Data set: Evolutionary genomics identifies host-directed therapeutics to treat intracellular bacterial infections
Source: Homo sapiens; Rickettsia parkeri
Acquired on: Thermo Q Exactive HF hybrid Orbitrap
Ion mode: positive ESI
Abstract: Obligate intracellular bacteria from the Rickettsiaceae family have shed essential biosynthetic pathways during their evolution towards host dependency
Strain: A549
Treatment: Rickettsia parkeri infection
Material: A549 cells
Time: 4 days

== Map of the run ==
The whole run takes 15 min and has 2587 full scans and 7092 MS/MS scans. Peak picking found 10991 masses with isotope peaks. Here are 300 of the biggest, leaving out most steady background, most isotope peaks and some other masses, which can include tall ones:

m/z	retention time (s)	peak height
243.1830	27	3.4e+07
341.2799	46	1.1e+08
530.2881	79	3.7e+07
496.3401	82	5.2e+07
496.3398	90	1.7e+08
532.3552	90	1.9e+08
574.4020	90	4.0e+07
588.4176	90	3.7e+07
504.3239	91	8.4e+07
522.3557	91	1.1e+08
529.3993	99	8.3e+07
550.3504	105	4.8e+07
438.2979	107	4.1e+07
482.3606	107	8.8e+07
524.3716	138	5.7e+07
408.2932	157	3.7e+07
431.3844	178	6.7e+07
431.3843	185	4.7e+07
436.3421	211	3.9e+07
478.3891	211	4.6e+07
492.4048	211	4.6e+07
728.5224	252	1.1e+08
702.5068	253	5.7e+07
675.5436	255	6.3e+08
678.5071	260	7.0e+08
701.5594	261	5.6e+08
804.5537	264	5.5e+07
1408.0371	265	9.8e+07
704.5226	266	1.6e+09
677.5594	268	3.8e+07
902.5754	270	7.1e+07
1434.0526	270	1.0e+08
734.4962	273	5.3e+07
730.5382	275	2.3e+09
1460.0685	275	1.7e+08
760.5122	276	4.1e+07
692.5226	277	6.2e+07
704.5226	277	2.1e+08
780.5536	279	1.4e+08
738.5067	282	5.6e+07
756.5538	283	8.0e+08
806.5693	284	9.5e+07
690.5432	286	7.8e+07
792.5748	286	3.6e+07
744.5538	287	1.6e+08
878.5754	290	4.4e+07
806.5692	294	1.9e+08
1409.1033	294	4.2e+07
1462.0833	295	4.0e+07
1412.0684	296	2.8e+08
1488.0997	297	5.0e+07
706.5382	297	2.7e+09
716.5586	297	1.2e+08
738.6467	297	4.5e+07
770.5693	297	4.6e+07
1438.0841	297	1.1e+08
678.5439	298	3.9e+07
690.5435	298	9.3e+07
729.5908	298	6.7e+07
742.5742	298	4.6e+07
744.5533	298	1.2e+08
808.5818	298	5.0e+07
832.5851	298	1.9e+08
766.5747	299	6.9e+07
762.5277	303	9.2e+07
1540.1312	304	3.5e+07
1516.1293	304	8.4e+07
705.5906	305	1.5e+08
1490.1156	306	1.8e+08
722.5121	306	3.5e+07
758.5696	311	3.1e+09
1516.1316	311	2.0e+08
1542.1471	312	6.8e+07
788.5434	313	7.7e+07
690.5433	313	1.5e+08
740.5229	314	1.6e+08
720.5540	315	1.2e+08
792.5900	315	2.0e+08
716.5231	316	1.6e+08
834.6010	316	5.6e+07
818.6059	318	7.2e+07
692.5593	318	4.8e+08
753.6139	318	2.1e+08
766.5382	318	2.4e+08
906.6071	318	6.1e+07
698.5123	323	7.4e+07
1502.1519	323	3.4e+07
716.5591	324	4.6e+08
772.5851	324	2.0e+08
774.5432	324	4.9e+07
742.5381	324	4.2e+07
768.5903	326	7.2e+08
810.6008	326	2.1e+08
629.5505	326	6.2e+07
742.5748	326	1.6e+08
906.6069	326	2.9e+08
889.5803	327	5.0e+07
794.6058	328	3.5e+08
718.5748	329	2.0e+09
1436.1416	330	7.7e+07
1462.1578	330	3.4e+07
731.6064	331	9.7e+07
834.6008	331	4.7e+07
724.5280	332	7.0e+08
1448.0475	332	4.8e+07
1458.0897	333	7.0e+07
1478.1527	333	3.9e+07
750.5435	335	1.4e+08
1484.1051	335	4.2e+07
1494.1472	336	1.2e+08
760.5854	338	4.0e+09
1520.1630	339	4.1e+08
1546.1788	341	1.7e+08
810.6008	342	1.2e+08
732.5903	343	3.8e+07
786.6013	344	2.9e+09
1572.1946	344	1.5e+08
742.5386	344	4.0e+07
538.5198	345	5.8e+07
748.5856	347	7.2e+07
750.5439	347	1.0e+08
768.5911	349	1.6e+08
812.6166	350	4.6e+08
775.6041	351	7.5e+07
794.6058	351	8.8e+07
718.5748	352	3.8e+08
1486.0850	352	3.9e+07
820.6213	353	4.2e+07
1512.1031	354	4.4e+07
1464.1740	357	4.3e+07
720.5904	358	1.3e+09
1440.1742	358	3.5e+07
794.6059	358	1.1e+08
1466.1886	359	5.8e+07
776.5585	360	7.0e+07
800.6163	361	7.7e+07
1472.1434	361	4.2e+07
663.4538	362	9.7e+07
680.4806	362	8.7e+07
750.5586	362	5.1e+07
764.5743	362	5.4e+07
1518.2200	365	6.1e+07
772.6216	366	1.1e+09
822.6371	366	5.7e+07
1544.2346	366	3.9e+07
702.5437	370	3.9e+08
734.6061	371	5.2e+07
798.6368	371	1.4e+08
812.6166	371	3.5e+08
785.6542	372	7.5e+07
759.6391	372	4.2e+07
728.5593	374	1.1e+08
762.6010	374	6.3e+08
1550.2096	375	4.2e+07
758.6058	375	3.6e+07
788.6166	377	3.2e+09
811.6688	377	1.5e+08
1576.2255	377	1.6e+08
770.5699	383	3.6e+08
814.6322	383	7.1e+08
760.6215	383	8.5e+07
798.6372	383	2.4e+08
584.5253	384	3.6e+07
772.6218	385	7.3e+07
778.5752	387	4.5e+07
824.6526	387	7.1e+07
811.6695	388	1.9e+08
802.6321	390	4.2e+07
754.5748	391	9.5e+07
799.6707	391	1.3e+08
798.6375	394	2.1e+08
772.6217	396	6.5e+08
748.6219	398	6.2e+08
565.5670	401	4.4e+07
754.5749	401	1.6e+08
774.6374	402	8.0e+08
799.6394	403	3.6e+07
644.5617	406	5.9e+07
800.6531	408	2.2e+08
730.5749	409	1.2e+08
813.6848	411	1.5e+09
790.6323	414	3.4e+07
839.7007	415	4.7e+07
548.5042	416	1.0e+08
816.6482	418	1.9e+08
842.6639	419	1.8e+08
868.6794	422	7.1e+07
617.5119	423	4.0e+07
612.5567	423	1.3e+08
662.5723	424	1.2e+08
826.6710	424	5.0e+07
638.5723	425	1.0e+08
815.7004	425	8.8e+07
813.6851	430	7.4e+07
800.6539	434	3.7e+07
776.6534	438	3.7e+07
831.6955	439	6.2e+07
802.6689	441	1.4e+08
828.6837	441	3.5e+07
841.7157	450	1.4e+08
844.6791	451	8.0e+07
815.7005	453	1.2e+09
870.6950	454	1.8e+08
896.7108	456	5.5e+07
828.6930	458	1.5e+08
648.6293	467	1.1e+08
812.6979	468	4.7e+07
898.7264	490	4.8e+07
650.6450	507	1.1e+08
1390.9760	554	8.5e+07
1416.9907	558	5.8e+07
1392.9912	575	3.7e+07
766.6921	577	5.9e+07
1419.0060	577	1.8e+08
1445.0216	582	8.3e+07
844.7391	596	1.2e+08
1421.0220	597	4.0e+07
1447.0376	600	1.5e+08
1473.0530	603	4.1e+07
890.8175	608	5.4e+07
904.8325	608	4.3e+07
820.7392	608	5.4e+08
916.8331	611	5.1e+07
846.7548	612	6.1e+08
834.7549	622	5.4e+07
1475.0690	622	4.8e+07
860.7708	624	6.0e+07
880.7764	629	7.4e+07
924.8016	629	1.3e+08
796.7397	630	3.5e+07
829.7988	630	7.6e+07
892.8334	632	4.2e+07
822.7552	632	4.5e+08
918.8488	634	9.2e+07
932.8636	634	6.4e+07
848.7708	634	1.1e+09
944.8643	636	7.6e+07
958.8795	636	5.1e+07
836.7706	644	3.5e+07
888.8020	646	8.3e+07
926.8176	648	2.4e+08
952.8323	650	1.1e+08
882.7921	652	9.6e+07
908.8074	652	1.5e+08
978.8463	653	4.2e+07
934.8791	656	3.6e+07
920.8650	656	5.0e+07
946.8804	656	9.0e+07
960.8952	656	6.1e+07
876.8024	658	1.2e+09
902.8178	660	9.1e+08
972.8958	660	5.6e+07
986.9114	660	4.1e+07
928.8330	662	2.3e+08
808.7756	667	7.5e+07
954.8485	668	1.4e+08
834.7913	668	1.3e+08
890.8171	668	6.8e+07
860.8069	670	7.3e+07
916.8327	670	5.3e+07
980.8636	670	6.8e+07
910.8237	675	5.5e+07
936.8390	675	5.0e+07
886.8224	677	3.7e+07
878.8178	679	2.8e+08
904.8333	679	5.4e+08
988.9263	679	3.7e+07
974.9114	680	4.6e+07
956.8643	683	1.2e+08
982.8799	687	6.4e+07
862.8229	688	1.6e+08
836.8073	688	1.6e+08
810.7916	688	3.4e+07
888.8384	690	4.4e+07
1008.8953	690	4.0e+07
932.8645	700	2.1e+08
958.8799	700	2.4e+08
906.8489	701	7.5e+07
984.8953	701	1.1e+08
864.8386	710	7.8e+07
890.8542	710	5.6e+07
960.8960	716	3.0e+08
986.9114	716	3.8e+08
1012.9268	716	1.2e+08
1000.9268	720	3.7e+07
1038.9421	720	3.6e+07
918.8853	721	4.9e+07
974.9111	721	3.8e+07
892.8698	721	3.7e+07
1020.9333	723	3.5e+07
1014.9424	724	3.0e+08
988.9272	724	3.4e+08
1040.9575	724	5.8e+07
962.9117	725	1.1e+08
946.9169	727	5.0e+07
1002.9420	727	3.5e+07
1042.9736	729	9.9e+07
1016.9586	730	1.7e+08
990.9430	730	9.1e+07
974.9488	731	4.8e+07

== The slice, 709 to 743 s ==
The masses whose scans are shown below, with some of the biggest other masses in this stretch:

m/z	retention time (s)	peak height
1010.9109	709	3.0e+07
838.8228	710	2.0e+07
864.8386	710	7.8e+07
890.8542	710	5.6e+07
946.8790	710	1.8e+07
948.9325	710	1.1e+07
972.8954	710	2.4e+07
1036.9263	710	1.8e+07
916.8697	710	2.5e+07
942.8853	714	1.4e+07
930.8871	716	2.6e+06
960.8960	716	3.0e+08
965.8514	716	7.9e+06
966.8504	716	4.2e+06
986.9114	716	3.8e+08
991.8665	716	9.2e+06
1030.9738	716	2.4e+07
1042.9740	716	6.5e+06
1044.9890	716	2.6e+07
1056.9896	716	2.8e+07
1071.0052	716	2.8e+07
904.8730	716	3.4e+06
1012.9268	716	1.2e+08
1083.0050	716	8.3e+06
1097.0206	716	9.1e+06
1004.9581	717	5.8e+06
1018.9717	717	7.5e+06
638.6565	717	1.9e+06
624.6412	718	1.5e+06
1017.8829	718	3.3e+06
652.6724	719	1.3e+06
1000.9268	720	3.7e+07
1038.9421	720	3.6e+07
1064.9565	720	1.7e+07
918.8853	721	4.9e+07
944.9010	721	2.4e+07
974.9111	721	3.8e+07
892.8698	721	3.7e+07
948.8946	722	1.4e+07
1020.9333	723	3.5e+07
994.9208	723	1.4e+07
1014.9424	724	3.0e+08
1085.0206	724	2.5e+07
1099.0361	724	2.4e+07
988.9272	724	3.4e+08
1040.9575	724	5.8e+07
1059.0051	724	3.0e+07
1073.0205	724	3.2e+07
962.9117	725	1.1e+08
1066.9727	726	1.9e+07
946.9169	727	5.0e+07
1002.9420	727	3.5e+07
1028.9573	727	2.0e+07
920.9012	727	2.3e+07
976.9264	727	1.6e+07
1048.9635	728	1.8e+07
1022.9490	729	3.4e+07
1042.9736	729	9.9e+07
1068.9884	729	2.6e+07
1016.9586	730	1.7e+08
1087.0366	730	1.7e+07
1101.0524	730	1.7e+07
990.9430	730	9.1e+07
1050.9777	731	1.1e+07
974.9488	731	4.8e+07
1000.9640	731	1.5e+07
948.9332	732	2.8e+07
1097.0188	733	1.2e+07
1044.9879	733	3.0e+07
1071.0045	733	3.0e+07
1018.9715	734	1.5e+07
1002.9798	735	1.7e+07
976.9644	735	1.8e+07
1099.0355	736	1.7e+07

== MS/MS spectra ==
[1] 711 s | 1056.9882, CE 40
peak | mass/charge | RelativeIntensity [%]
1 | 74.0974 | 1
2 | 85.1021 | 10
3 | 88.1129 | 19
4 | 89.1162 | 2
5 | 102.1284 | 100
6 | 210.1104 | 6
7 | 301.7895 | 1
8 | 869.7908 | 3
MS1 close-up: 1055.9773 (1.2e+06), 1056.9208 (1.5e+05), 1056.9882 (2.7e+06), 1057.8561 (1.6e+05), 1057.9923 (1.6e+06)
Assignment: Best ion formula, uncertain: C68H130NO6+. This scan alone may not settle the call. Confidence 0.86.
Peaks:
  85.1021 C6H13+

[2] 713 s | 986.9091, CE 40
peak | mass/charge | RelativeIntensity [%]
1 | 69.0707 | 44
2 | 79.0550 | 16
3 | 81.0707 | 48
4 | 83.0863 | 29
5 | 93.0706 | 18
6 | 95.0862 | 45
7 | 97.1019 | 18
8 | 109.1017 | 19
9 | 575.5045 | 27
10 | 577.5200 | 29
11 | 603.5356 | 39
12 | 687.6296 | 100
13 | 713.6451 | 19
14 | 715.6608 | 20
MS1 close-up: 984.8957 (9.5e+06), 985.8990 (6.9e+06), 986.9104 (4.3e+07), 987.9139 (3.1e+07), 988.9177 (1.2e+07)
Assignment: Composition C63H120NO6+; not identified further. Confidence 1.00. Likely class: Glycerolipids.
Peaks:
  69.0707 C5H9+
  79.0550 C6H7+
  81.0707 C6H9+
  83.0863 C6H11+
  93.0706 C7H9+
  95.0862 C7H11+
  97.1019 C7H13+
  109.1017 C8H13+

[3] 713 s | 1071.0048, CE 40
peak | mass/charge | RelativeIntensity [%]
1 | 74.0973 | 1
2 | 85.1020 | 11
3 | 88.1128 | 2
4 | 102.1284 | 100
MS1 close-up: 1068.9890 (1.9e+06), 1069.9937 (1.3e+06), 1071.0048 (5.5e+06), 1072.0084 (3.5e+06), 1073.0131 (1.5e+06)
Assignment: Best ion formula, uncertain: C69H132NO6+. Confidence 0.72. Likely class: Glycerolipids.
Peaks:
  85.1020 C6H13+

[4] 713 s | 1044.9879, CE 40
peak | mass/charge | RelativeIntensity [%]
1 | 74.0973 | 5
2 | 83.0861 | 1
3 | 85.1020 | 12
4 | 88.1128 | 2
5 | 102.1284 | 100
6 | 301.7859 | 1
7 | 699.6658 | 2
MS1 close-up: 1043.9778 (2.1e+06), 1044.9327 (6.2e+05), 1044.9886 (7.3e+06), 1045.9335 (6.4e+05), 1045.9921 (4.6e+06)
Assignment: Best ion formula, uncertain: C67H130NO6+. Confidence 0.72.
Peaks:
  85.1020 C6H13+

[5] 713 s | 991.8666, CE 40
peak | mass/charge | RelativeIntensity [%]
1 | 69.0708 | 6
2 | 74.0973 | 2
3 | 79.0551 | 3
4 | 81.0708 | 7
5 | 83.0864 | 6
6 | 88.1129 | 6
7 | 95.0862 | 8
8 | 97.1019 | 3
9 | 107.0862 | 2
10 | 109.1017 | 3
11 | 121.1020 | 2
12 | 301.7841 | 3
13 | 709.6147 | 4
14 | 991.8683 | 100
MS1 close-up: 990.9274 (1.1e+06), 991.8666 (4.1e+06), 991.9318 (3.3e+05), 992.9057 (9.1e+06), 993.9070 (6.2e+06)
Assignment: Best ion formula, uncertain: C63H116NaO6+. Confidence 0.54.
Peaks:
  69.0708 C5H9+
  79.0551 C6H7+
  81.0708 C6H9+
  83.0864 C6H11+
  95.0862 C7H11+
  97.1019 C7H13+
  107.0862 C8H11+
  109.1017 C8H13+
  121.1020 C9H13+
  709.6147 C45H82NaO4+
  991.8683 C63H116NaO6+ (precursor)

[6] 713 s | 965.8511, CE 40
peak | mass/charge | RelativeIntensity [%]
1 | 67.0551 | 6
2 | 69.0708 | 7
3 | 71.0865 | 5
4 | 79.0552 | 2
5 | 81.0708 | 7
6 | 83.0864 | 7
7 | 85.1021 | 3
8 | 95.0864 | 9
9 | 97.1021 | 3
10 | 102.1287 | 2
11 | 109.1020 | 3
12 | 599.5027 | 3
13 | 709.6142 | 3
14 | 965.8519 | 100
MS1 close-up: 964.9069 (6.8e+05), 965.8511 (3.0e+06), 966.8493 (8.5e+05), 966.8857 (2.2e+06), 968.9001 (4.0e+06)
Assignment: Best ion formula, uncertain: C61H114NaO6+.
Peaks:
  67.0551 C5H7+
  69.0708 C5H9+
  71.0865 C5H11+
  79.0552 C6H7+
  81.0708 C6H9+
  83.0864 C6H11+
  85.1021 C6H13+
  95.0864 C7H11+
  97.1021 C7H13+
  109.1020 C8H13+
  709.6142 C45H82NaO4+
  965.8519 C61H114NaO6+ (precursor)

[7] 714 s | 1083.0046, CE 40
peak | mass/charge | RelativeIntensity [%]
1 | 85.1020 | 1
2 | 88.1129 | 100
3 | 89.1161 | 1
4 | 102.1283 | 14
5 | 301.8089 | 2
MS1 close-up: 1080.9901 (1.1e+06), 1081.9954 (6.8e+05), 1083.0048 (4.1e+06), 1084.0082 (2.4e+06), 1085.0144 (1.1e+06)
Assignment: By mass alone: 102.1283 C6H16N+, 88.1129 C5H14N+. No confident formula. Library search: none.

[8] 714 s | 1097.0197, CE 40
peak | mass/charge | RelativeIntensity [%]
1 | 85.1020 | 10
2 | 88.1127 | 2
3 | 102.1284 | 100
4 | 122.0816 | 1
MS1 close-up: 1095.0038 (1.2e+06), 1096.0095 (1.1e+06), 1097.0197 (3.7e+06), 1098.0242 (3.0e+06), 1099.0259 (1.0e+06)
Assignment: Best ion formula, uncertain: C71H134NO6+. Confidence 0.56.
Peaks:
  85.1020 C6H13+

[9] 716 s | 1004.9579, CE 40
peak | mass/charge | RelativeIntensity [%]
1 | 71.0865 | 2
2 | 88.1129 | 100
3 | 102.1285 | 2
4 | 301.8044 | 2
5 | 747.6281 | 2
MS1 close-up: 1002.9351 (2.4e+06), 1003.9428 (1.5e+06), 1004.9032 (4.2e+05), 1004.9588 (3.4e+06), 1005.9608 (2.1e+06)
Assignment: Best ion formula, uncertain: C64H126NO6+. Confidence 0.79.

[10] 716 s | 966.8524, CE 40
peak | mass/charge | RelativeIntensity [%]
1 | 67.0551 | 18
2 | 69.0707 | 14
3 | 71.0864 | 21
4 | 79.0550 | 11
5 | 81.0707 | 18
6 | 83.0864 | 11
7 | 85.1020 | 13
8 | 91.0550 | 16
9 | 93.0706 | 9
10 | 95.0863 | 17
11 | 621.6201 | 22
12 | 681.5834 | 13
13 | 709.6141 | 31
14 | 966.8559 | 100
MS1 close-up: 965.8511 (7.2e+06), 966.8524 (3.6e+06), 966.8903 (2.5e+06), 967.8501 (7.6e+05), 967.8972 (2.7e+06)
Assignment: Best ion formula, uncertain: C61H114NaO6+.

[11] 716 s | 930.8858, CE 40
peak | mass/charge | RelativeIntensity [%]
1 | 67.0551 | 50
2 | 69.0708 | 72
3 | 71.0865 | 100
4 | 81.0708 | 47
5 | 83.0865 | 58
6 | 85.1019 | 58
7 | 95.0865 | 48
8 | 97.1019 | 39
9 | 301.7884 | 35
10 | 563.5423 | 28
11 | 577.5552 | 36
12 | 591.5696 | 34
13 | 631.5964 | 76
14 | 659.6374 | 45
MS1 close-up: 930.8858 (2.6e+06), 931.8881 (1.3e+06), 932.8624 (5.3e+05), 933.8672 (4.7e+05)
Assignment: Best ion formula, uncertain: C60H116NO5+. Confidence 0.56.
Peaks:
  67.0551 C5H7+
  69.0708 C5H9+
  71.0865 C5H11+
  81.0708 C6H9+
  83.0865 C6H11+
  85.1019 C6H13+
  95.0865 C7H11+
  97.1019 C7H13+
  563.5423 C37H71O3+
  659.6374 C44H83O3+

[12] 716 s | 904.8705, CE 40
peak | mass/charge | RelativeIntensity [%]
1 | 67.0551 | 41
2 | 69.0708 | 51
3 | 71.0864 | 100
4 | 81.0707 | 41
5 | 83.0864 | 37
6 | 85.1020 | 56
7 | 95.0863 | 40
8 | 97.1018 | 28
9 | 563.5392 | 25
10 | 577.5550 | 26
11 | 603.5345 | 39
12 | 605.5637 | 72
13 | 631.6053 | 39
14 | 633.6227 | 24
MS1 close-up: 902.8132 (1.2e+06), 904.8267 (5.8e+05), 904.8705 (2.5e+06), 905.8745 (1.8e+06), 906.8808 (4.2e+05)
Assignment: By mass alone: 97.1018 C7H13+, 95.0863 C7H11+, 85.1020 C6H13+, 83.0864 C6H11+, 81.0707 C6H9+, 71.0864 C5H11+, 69.0708 C5H9+, 67.0551 C5H7+. No confident formula. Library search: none.

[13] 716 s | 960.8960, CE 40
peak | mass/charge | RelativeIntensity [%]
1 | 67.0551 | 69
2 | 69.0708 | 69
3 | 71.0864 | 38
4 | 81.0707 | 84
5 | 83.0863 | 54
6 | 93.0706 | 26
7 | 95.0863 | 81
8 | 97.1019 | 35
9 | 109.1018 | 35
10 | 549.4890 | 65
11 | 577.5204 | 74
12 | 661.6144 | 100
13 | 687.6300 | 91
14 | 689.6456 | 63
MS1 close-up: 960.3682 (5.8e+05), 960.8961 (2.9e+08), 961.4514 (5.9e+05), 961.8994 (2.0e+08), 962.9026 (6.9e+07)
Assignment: triacylglycerol; TG 58:2; C61H114O6; [M+NH4]+.
Peaks:
  67.0551 C5H7+
  69.0708 C5H9+
  71.0864 C5H11+
  81.0707 C6H9+
  83.0863 C6H11+
  93.0706 C7H9+
  95.0863 C7H11+
  97.1019 C7H13+
  109.1018 C8H13+

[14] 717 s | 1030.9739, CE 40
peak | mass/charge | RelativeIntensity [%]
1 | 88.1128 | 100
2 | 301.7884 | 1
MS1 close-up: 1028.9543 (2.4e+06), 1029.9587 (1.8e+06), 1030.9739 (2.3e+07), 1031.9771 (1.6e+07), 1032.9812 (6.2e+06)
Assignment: Best ion formula, uncertain: C66H128NO6+. This scan alone may not settle the call. Confidence 0.82.

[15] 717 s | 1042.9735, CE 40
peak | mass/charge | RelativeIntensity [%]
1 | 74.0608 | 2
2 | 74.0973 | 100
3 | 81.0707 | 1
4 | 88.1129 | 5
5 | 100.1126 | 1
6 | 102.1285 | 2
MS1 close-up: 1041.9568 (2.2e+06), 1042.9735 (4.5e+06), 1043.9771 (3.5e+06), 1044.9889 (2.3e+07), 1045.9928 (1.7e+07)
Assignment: Best ion formula, uncertain: C67H128NO6+. Confidence 0.83. Likely class: Glycerolipids.

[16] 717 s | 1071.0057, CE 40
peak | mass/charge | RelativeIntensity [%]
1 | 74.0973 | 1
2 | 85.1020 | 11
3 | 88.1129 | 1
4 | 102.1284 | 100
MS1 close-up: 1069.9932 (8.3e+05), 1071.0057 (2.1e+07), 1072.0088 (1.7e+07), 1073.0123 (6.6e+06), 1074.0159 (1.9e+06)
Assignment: Best ion formula, uncertain: C69H132NO6+. Confidence 0.72. Likely class: Glycerolipids.
Peaks:
  85.1020 C6H13+

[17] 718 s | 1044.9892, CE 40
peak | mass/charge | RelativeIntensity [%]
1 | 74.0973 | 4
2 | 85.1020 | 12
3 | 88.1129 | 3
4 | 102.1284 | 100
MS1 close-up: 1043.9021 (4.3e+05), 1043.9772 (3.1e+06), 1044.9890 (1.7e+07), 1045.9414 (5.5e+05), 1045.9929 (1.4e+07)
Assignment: Best ion formula, uncertain: C67H130NO6+. Confidence 0.72.
Peaks:
  85.1020 C6H13+

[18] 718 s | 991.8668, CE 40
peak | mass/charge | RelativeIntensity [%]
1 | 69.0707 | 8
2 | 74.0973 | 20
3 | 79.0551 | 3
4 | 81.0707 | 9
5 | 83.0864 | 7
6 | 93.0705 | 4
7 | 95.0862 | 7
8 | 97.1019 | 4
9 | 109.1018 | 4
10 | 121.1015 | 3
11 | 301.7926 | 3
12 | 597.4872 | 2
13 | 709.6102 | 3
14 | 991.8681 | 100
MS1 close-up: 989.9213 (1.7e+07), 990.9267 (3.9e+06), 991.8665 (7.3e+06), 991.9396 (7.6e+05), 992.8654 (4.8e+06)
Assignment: Composition C63H116NaO6+; not identified further. Confidence 0.98. Likely class: Glycerolipids. Another ion of the same compound would help confirm this.
Peaks:
  69.0707 C5H9+
  79.0551 C6H7+
  81.0707 C6H9+
  83.0864 C6H11+
  93.0705 C7H9+
  95.0862 C7H11+
  97.1019 C7H13+
  109.1018 C8H13+
  121.1015 C9H13+
  597.4872 C37H66NaO4+
  991.8681 C63H116NaO6+ (precursor)

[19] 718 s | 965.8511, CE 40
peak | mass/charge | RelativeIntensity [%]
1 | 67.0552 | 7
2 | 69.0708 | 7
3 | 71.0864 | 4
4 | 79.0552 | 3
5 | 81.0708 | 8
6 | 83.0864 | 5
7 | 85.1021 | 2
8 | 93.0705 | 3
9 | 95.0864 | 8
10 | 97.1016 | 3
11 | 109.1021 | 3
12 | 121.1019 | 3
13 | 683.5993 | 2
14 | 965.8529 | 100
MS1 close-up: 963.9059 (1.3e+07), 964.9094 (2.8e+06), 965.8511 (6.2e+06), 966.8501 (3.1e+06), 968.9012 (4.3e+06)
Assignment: Comes out with scan 13, and together they fit one molecule, C61H114O6, as [M+NH4]+ there and [M+Na]+ here. So this ion is probably C61H114NaO6+.
Peaks:
  67.0552 C5H7+
  69.0708 C5H9+
  71.0864 C5H11+
  79.0552 C6H7+
  81.0708 C6H9+
  83.0864 C6H11+
  85.1021 C6H13+
  93.0705 C7H9+
  95.0864 C7H11+
  97.1016 C7H13+
  109.1021 C8H13+
  121.1019 C9H13+
  683.5993 C43H80NaO4+
  965.8529 C61H114NaO6+ (precursor)

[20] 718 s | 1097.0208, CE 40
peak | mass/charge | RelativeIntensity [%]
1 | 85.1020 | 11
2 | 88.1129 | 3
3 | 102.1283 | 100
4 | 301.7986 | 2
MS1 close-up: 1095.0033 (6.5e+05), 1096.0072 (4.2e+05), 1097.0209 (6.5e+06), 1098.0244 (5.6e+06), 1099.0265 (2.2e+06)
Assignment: Best ion formula, uncertain: C71H134NO6+. Confidence 0.56.
Peaks:
  85.1020 C6H13+

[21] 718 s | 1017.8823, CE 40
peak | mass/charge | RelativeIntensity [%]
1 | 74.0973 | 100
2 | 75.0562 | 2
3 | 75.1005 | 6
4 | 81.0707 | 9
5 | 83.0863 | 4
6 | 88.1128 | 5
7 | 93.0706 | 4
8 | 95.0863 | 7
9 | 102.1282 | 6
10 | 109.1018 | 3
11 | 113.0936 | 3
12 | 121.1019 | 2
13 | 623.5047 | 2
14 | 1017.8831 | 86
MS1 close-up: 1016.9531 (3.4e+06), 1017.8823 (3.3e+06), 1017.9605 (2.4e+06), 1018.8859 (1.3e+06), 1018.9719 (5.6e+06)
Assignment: Composition C65H118NaO6+; not identified further. Another ion of the same compound would help confirm this. Much of the strong signal is not assigned to this ion.

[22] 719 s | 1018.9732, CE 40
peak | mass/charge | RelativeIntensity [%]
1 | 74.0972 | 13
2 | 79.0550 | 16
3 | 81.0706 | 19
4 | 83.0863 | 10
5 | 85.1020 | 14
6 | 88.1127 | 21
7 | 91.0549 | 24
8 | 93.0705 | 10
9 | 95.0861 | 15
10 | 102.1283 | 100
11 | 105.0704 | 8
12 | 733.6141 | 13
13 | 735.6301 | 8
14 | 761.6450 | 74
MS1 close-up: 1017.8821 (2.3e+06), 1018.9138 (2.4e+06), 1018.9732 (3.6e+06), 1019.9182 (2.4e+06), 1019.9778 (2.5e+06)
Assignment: Best ion formula, uncertain: C65H128NO6+. Confidence 0.77.
Peaks:
  79.0550 C6H7+
  81.0706 C6H9+
  83.0863 C6H11+
  85.1020 C6H13+
  91.0549 C7H7+
  93.0705 C7H9+
  95.0861 C7H11+
  105.0704 C8H9+

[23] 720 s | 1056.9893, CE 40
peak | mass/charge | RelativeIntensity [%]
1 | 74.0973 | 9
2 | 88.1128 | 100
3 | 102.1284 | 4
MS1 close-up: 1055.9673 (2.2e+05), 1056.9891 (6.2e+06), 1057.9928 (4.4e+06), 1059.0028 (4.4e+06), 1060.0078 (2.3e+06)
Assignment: Best ion formula, uncertain: C68H130NO6+. This scan alone may not settle the call. Confidence 0.86.

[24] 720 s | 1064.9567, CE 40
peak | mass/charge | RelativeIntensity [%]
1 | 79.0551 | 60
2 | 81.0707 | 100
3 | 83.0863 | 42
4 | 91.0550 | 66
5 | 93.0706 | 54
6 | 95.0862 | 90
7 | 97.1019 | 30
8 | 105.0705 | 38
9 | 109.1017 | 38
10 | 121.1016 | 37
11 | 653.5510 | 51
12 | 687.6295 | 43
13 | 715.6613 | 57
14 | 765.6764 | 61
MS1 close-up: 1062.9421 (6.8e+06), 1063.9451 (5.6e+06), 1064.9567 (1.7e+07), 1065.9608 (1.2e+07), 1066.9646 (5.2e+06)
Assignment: Best ion formula, uncertain: C67H127NNaO6+. Another ion of the same compound would help confirm this. Confidence 0.82.
Peaks:
  79.0551 C6H7+
  81.0707 C6H9+
  83.0863 C6H11+
  91.0550 C7H7+
  93.0706 C7H9+
  95.0862 C7H11+
  97.1019 C7H13+
  105.0705 C8H9+
  109.1017 C8H13+
  121.1016 C9H13+
  653.5510 C41H74NaO4+
  687.6295 C43H84NaO4+
  715.6613 C45H88NaO4+
  765.6764 C49H90NaO4+

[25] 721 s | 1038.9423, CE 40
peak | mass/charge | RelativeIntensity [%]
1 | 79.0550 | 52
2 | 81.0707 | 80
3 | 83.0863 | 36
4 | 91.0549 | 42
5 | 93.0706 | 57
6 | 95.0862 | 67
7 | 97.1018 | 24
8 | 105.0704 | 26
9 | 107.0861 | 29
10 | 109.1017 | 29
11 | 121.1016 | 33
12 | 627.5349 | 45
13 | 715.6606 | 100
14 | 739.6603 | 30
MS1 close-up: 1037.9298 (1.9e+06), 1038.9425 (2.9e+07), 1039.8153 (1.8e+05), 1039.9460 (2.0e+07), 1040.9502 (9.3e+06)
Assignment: Composition C67H124NO6+; not identified further. Confidence 0.97. Likely class: Glycerolipids.
Peaks:
  79.0550 C6H7+
  81.0707 C6H9+
  83.0863 C6H11+
  91.0549 C7H7+
  93.0706 C7H9+
  95.0862 C7H11+
  97.1018 C7H13+
  105.0704 C8H9+
  107.0861 C8H11+
  109.1017 C8H13+
  121.1016 C9H13+

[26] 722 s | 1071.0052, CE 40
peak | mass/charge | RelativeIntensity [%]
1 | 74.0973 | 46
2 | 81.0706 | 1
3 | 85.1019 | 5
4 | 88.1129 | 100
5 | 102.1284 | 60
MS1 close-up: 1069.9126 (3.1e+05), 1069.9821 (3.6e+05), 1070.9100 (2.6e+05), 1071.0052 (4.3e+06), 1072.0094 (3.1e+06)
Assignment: Best ion formula, uncertain: C69H132NO6+. Confidence 0.60.
Peaks:
  85.1019 C6H13+

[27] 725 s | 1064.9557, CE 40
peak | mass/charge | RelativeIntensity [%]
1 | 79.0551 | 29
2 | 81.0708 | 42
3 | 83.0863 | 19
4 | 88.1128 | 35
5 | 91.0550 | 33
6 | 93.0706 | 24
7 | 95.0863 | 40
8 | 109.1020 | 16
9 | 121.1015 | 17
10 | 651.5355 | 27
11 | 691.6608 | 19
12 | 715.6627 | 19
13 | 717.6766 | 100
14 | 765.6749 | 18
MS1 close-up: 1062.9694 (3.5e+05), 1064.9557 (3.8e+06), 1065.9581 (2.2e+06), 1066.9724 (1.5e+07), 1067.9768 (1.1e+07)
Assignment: Best ion formula, uncertain: C69H126NO6+. This scan alone may not settle the call. Confidence 0.89.
Peaks:
  79.0551 C6H7+
  81.0708 C6H9+
  83.0863 C6H11+
  91.0550 C7H7+
  93.0706 C7H9+
  95.0863 C7H11+
  109.1020 C8H13+
  121.1015 C9H13+
  715.6627 C47H87O4+

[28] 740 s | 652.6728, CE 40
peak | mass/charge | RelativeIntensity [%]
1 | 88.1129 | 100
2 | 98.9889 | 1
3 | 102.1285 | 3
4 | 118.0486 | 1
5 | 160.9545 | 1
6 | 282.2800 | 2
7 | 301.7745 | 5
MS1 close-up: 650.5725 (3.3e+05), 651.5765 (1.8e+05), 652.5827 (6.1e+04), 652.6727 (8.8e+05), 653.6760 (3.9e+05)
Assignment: By mass alone: 88.1129 C5H14N+. Candidate ion formulas, none certain: C41H86N3O2+, score 0.24. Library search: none.

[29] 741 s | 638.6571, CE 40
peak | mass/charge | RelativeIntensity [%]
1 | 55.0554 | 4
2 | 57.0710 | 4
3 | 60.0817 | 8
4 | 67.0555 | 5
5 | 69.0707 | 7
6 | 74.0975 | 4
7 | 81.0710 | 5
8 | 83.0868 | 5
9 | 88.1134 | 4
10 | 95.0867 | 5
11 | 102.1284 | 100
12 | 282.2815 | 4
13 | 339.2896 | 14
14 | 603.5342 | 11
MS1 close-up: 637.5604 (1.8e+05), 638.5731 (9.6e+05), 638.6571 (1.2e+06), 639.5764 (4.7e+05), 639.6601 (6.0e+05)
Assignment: By mass alone: 102.1284 C6H16N+, 81.0710 C6H9+, 69.0707 C5H9+, 60.0817 C3H10N+. Candidate ion formulas, none certain: C40H84N3O2+, score 0.11. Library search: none.

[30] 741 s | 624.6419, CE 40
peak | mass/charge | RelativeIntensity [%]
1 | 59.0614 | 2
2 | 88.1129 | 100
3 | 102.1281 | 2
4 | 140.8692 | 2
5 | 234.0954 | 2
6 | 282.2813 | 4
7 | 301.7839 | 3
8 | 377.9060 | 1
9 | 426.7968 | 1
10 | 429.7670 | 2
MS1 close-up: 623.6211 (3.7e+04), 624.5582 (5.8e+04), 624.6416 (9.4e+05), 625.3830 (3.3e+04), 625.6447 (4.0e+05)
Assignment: By mass alone: 88.1129 C5H14N+. Candidate ion formulas, none certain: C39H82N3O2+, score 0.11. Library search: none.

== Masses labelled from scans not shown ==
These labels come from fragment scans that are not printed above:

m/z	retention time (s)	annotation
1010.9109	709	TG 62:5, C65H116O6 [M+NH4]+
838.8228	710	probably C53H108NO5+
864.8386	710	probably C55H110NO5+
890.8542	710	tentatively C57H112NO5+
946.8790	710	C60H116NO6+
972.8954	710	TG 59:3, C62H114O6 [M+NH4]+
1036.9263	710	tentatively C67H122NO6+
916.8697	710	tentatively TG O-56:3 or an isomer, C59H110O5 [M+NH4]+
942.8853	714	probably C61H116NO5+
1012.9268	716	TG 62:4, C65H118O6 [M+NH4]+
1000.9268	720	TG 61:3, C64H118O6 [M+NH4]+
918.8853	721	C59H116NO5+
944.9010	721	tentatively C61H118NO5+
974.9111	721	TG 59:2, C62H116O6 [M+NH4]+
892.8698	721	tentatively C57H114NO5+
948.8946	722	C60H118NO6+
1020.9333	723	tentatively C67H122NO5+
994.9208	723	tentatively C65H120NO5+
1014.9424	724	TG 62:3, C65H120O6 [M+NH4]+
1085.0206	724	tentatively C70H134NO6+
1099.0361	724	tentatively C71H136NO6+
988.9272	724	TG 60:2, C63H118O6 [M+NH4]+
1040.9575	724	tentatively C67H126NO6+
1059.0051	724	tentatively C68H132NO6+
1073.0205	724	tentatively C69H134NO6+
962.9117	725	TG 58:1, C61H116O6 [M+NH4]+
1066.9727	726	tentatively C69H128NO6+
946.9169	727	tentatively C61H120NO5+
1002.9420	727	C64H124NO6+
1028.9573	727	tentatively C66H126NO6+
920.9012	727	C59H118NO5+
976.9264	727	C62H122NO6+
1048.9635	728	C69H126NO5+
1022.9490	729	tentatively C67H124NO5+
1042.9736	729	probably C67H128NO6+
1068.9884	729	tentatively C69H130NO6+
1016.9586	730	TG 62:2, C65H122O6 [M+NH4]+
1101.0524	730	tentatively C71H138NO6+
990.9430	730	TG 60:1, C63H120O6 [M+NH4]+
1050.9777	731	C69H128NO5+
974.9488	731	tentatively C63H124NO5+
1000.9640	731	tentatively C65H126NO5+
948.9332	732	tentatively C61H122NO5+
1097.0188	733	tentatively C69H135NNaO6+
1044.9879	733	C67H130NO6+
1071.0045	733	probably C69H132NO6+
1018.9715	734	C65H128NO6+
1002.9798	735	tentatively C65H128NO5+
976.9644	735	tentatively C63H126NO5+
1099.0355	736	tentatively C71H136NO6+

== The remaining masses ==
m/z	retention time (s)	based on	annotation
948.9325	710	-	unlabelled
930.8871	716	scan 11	tentatively C60H116NO5+
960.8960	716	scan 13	TG 58:2, C61H114O6 [M+NH4]+
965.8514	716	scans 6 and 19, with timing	probably [M+Na]+ of the molecule that gives 960.8960 (TG 58:2)
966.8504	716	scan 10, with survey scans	probably an isotope peak of 965.8514
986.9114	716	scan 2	C63H120NO6+
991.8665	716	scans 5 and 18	tentatively C63H116NaO6+
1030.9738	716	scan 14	tentatively C66H128NO6+
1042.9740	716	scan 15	tentatively C67H128NO6+
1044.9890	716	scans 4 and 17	tentatively C67H130NO6+
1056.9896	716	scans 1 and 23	tentatively C68H130NO6+
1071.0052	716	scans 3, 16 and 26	tentatively C69H132NO6+
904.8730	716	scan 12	unlabelled
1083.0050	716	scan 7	unlabelled
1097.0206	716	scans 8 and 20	tentatively C71H134NO6+
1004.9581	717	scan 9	tentatively C64H126NO6+
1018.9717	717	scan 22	tentatively C65H128NO6+
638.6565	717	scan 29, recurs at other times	unlabelled (perhaps background, or a peak's tail)
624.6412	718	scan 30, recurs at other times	unlabelled (perhaps background, or a peak's tail)
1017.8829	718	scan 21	probably C65H118NaO6+ (the spectrum may be mixed)
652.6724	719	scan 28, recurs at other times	unlabelled (perhaps background, or a peak's tail)
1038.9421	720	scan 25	C67H124NO6+
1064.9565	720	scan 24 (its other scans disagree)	tentatively C67H127NNaO6+
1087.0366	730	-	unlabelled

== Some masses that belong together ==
- At 716 s, 2 masses probably come from one molecule, TG 58:2 (C61H114O6): 960.8960 [M+NH4]+ and 965.8514 [M+Na]+.